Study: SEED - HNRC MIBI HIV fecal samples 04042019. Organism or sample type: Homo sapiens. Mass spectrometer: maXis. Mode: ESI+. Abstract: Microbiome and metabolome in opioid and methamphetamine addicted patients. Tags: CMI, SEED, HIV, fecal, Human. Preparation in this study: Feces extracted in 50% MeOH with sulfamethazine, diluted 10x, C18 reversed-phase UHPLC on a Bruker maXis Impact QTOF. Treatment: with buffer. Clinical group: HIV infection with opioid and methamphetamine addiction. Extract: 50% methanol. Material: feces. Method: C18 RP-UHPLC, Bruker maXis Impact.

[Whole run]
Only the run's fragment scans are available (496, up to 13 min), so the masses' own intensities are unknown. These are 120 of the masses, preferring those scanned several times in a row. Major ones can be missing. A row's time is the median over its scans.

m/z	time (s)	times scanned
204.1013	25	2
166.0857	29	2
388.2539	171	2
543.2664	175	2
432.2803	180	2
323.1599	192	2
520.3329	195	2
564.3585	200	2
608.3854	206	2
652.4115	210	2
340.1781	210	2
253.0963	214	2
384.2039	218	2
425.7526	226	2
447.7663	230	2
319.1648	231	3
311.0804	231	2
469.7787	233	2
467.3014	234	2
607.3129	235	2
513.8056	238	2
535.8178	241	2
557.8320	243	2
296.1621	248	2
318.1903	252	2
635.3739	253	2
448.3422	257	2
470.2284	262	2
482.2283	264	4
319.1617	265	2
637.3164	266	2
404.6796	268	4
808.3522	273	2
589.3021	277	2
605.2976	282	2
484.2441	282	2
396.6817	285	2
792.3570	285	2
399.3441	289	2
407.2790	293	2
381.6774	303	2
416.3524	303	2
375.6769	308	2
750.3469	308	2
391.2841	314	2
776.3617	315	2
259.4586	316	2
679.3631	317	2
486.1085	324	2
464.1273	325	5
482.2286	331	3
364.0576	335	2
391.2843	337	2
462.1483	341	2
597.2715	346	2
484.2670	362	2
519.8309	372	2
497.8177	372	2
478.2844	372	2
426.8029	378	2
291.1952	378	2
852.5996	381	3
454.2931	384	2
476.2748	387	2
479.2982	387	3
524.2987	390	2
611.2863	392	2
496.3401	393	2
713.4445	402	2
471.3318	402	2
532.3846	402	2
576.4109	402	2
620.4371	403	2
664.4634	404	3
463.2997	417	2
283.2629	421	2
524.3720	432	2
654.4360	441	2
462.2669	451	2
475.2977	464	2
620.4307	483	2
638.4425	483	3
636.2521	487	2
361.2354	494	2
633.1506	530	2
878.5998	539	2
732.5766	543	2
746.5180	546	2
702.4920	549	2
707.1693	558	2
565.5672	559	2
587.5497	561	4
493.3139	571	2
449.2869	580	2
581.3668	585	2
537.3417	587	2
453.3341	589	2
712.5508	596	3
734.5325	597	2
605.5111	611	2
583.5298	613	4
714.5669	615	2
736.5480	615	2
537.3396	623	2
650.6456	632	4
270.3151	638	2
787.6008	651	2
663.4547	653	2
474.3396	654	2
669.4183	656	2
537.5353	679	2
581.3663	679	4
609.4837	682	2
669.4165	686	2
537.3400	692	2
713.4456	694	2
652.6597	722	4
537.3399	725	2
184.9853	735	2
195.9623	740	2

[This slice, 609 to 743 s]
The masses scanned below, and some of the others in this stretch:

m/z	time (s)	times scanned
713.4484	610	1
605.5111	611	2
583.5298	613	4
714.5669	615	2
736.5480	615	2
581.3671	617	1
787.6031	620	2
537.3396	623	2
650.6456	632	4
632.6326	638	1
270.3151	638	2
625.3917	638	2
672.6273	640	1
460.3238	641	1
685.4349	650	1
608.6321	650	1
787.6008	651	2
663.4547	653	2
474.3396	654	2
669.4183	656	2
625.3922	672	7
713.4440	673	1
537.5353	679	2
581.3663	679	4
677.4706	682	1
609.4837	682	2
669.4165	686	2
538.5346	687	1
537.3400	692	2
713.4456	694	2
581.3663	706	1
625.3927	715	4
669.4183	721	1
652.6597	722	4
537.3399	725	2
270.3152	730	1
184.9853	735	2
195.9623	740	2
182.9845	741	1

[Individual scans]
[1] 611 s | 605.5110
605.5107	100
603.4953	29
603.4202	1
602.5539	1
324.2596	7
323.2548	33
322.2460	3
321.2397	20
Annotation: C36H70NaO5+; most likely C36H70O5 as [M+Na]+. No structure assigned. Another ion of the same compound would help confirm this.
Fragment ions: m/z 321.2397 C18H34NaO3+; m/z 323.2548 C18H36NaO3+; m/z 605.5107 C36H70NaO5+ (precursor)

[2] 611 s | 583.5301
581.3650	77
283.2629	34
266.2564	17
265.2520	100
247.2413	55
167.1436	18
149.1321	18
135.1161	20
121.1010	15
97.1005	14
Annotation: Elutes with scan 1, and the two masses fit one molecule, C36H70O5, as [M+Na]+ there and [M+H]+ here. [M+H]+ of C36H70O5; a weak lead is 12-(7-hydroxyoctadecanoyloxy)octadecanoic acid, CCCCCCCCCCCC(O)CCCCCC(=O)OC(CCCCCC)CCCCCCCCCCC(=O)O or something close to it. Class: Fatty Acyls.
Fragment ions: m/z 97.1005 C7H13+; m/z 121.1010 C9H13+; m/z 135.1161 C10H15+; m/z 149.1321 C11H17+; m/z 167.1436 C11H19O+; m/z 247.2413 C18H31+; m/z 265.2520 C18H33O+; m/z 283.2629 C18H35O2+

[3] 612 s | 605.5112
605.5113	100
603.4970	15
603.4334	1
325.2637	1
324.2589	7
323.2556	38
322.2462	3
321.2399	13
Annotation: Elutes with scan 2, and together they fit one molecule, C36H70O5, as [M+H]+ there and [M+Na]+ here. The ion is then C36H70NaO5+.
Fragment ions: m/z 321.2399 C18H34NaO3+; m/z 605.5113 C36H70NaO5+ (precursor)

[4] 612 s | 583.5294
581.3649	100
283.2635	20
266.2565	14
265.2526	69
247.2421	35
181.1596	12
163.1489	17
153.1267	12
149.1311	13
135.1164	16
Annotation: Appears at about the same time as scan 1, and the two masses fit one molecule, C36H70O5, as [M+Na]+ there and [M+H]+ here. That would make the ion C36H71O5+.
Fragment ions: m/z 135.1164 C10H15+; m/z 153.1267 C10H17O+; m/z 247.2421 C18H31+; m/z 265.2526 C18H33O+; m/z 283.2635 C18H35O2+

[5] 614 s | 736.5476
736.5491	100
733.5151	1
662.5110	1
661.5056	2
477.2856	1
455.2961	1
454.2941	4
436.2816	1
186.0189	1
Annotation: C44H75NNaO6+; most likely C44H75NO6 as [M+Na]+. No structure assigned.
Chance of each structure for C44H75NO6 [M+Na]+: 0.18 CCCCCCCCC=CCCCCCCCC(=O)OC1CCC2(C)C(CCC3C2CC(O)C2(C)C(C(C)CCC(=O)NCC(=O)O)CCC32)C1 (in silico); 0.82 none of these
Fragment ions: m/z 436.2816 C26H39NNaO3+; m/z 736.5491 C44H75NNaO6+ (precursor)

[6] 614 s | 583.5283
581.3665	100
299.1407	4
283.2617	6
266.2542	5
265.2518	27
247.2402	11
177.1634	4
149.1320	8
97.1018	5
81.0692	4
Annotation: Appears at about the same time as scan 1, and the two masses fit one molecule, C36H70O5, as [M+Na]+ there and [M+H]+ here. So this ion is probably C36H71O5+.

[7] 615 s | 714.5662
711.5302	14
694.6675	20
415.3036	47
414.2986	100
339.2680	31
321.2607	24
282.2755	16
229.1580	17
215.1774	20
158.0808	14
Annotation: Appears at about the same time as scan 5, and together they fit one molecule, C44H75NO6, as [M+Na]+ there and [M+H]+ here. So this ion is probably C44H76NO6+.
Fragment ions: m/z 158.0808 C7H12NO3+; m/z 229.1580 C16H21O+; m/z 339.2680 C24H35O+; m/z 414.2986 C26H40NO3+

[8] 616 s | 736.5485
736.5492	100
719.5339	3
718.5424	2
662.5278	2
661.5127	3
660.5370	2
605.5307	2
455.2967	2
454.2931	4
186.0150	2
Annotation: C44H75NNaO6+; most likely C44H75NO6 as [M+Na]+. No structure assigned.
Chance of each structure for C44H75NO6 [M+Na]+: 0.19 CCCCCCCCC=CCCCCCCCC(=O)OC1CCC2(C)C(CCC3C2CC(O)C2(C)C(C(C)CCC(=O)NCC(=O)O)CCC32)C1 (in silico); 0.81 none of these
Fragment ions: m/z 186.0150 C8H5NNaO3+; m/z 605.5307 C42H69O2+; m/z 660.5370 C44H70NO3+; m/z 661.5127 C42H70NaO4+ loss of C2H5NO2; m/z 662.5278 C44H70O4+•; m/z 736.5492 C44H75NNaO6+ (precursor)

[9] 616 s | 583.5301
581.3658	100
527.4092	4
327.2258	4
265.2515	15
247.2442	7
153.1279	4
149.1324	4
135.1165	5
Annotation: Appears at about the same time as scan 1, and together they fit one molecule, C36H70O5, as [M+Na]+ there and [M+H]+ here. That would make the ion C36H71O5+.

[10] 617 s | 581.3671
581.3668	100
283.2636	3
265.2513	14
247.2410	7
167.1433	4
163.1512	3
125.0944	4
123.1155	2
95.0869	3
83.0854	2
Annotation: Tentative composition C32H53O9+.
Fragment ions: m/z 83.0854 C6H11+; m/z 167.1433 C11H19O+; m/z 247.2410 C18H31+; m/z 265.2513 C18H33O+; m/z 283.2636 C18H35O2+; m/z 581.3668 C32H53O9+ (precursor)

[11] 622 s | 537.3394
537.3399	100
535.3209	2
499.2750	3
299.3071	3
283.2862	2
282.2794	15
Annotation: Tentative composition C28H50NaO8+. Another ion of the same compound would help confirm this.

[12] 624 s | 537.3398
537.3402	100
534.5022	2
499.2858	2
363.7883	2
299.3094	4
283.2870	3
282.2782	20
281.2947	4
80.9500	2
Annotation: Tentative composition C28H50NaO8+. Another ion of the same compound would help confirm this.

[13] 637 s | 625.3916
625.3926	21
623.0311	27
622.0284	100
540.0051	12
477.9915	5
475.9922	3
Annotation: Tentative composition C32H58NaO10+. Another ion of the same compound would help confirm this. Much of the strong signal is not assigned to this ion.

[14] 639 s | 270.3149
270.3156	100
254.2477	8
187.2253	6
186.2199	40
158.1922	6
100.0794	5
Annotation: The ion is C18H40N+. A better scan would help confirm this.

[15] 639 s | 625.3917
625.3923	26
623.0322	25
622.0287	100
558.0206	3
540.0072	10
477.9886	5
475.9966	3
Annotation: Tentative composition C32H58NaO10+. Another ion of the same compound would help confirm this. Much of the strong signal is not assigned to this ion.

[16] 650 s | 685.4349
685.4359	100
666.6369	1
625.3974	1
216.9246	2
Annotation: The ion is C42H63NaO4P+. Another ion of the same compound would help confirm this.

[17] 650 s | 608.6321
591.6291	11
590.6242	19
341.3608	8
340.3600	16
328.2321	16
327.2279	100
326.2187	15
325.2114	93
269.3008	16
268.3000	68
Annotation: Tentative composition C40H82NO2+. Much of the strong signal is not assigned to this ion.

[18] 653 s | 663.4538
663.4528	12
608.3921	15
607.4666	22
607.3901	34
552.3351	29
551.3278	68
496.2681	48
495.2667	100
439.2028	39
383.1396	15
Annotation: Level 2: Tris(2,4-di-tert-butylphenyl)phosphate | C42H63O4P | [M+H]+ | CC(C)(C)c1ccc(OP(=O)(Oc2ccc(C(C)(C)C)cc2C(C)(C)C)Oc2ccc(C(C)(C)C)cc2C(C)(C)C)c(C(C)(C)C)c1 Regioisomers cannot be ruled out by MS2.
Fragment ions: m/z 383.1396 C22H24O4P+; m/z 439.2028 C26H32O4P+; m/z 495.2667 C30H40O4P+; m/z 551.3278 C34H48O4P+; m/z 552.3351 C34H49O4P+•; m/z 607.3901 C38H56O4P+ loss of C4H8; m/z 663.4528 C42H64O4P+ (precursor)

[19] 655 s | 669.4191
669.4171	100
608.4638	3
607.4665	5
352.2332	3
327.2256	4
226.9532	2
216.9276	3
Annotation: The ion is C34H62NaO11+. Another ion of the same compound would help confirm this.

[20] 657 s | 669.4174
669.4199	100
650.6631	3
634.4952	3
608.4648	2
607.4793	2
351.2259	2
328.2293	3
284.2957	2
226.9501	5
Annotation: The ion is C34H62NaO11+. Another ion of the same compound would help confirm this.

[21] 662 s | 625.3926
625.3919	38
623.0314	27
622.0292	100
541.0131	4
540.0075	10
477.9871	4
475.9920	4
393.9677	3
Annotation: The ion is C32H58NaO10+. Another ion of the same compound would help confirm this. Much of the strong signal is not assigned to this ion.

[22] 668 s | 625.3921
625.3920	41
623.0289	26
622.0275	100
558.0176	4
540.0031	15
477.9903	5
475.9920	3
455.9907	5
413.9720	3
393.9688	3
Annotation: Tentative composition C32H58NaO10+. Another ion of the same compound would help confirm this. Much of the strong signal is not assigned to this ion.

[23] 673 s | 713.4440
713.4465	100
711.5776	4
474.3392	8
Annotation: The ion is C36H66NaO12+. Another ion of the same compound would help confirm this.

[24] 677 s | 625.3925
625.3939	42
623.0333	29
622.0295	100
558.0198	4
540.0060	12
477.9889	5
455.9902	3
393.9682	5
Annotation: Tentative composition C32H58NaO10+. Another ion of the same compound would help confirm this. Much of the strong signal is not assigned to this ion.

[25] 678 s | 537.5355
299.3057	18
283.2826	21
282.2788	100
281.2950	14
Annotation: [M+H]+ of C34H68N2O2; a weak lead is N-[2-(hexadecanoylamino)ethyl]hexadecanamide, CCCCCCCCCCCCCCCC(=O)NCCNC(=O)CCCCCCCCCCCCCCC or something close to it. Class: Fatty Acyls.
Fragment ions: m/z 281.2950 C18H37N2+; m/z 282.2788 C18H36NO+; m/z 299.3057 C18H39N2O+

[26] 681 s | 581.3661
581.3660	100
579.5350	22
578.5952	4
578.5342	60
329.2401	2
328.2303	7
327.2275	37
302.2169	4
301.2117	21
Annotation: Tentative composition C30H54NaO9+. Another ion of the same compound would help confirm this.

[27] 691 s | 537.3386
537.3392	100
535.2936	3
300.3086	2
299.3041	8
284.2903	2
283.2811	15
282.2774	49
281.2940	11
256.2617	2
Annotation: Tentative composition C28H50NaO8+. Another ion of the same compound would help confirm this.

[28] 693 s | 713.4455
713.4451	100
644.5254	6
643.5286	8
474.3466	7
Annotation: Tentative composition C36H66NaO12+. Another ion of the same compound would help confirm this.

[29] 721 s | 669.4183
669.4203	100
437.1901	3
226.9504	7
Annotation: The ion is C34H62NaO11+. Another ion of the same compound would help confirm this.

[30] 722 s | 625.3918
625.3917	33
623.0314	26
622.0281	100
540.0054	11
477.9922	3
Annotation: Tentative composition C32H58NaO10+. Another ion of the same compound would help confirm this. Much of the strong signal is not assigned to this ion.

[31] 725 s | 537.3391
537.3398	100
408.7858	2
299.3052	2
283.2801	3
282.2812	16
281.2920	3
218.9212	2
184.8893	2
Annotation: Tentative composition C28H50NaO8+. Another ion of the same compound would help confirm this.

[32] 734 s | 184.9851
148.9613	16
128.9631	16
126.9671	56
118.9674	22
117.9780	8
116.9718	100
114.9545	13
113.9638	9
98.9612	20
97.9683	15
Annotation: Reads as inorganic or metal-containing ion.

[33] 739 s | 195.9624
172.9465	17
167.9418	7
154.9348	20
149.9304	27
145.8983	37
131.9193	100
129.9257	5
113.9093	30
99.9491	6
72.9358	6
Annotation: Reads as inorganic or metal-containing ion.

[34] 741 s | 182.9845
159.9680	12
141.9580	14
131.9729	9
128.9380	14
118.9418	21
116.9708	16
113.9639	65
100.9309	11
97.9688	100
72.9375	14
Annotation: Reads as inorganic or metal-containing ion.

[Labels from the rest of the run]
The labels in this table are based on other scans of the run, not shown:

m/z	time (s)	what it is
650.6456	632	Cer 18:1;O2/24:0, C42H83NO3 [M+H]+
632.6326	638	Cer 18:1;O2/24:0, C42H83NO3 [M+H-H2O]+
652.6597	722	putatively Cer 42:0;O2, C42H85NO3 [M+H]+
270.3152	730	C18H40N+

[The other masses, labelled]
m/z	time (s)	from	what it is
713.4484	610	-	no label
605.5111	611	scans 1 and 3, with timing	probably [M+Na]+ of the molecule that gives 583.5298 (C36H70O5)
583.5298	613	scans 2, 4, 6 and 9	tentatively 12-(7-hydroxyoctadecanoyloxy)octadecanoic acid or an isomer, C36H70O5 [M+H]+
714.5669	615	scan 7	probably C44H75NO6 [M+H]+
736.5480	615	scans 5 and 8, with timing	probably [M+Na]+ of the molecule that gives 714.5669 (C44H75NO6)
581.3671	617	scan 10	tentatively C32H53O9+
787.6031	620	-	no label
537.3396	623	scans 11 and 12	tentatively C28H50NaO8+
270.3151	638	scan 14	probably C18H40N+
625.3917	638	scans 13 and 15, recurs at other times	tentatively C32H58NaO10+ (the spectrum may be mixed) (perhaps background, or a peak's tail)
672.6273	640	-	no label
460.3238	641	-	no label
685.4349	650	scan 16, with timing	probably [M+Na]+ of the molecule that gives 663.4547 (putatively Tris(2,4-di-tert-butylphenyl)phosphate), usually a lab contaminant
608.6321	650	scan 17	tentatively C40H82NO2+ (the spectrum may be mixed)
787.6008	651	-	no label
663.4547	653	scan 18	putatively Tris(2,4-di-tert-butylphenyl)phosphate, C42H63O4P [M+H]+, usually a lab contaminant
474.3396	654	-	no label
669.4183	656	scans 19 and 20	probably C34H62NaO11+
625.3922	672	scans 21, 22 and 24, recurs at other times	probably C32H58NaO10+ (the spectrum may be mixed) (perhaps background, or a peak's tail)
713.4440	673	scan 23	probably C36H66NaO12+
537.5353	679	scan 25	tentatively N-[2-(hexadecanoylamino)ethyl]hexadecanamide or an isomer, C34H68N2O2 [M+H]+, usually a lab contaminant
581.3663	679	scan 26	tentatively C30H54NaO9+
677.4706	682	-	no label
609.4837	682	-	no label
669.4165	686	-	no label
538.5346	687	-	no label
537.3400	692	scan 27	tentatively C28H50NaO8+
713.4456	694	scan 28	tentatively C36H66NaO12+
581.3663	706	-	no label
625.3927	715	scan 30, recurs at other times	tentatively C32H58NaO10+ (the spectrum may be mixed) (perhaps background, or a peak's tail)
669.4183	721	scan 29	probably C34H62NaO11+
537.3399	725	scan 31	tentatively C28H50NaO8+
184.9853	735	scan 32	probably an inorganic or metal-containing ion
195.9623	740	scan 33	probably an inorganic or metal-containing ion
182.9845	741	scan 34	probably an inorganic or metal-containing ion

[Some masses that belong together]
- At 613 s, 2 masses probably come from one molecule, tentatively 12-(7-hydroxyoctadecanoyloxy)octadecanoic acid or an isomer (C36H70O5): 583.5298 [M+H]+ and 605.5111 [M+Na]+.
- At 615 s, 2 masses probably come from one molecule, C44H75NO6: 714.5669 [M+H]+ and 736.5480 [M+Na]+.
- At 653 s, 2 masses probably come from one molecule, putatively Tris(2,4-di-tert-butylphenyl)phosphate (C42H63O4P), usually a lab contaminant: 663.4547 [M+H]+ and 685.4349 [M+Na]+.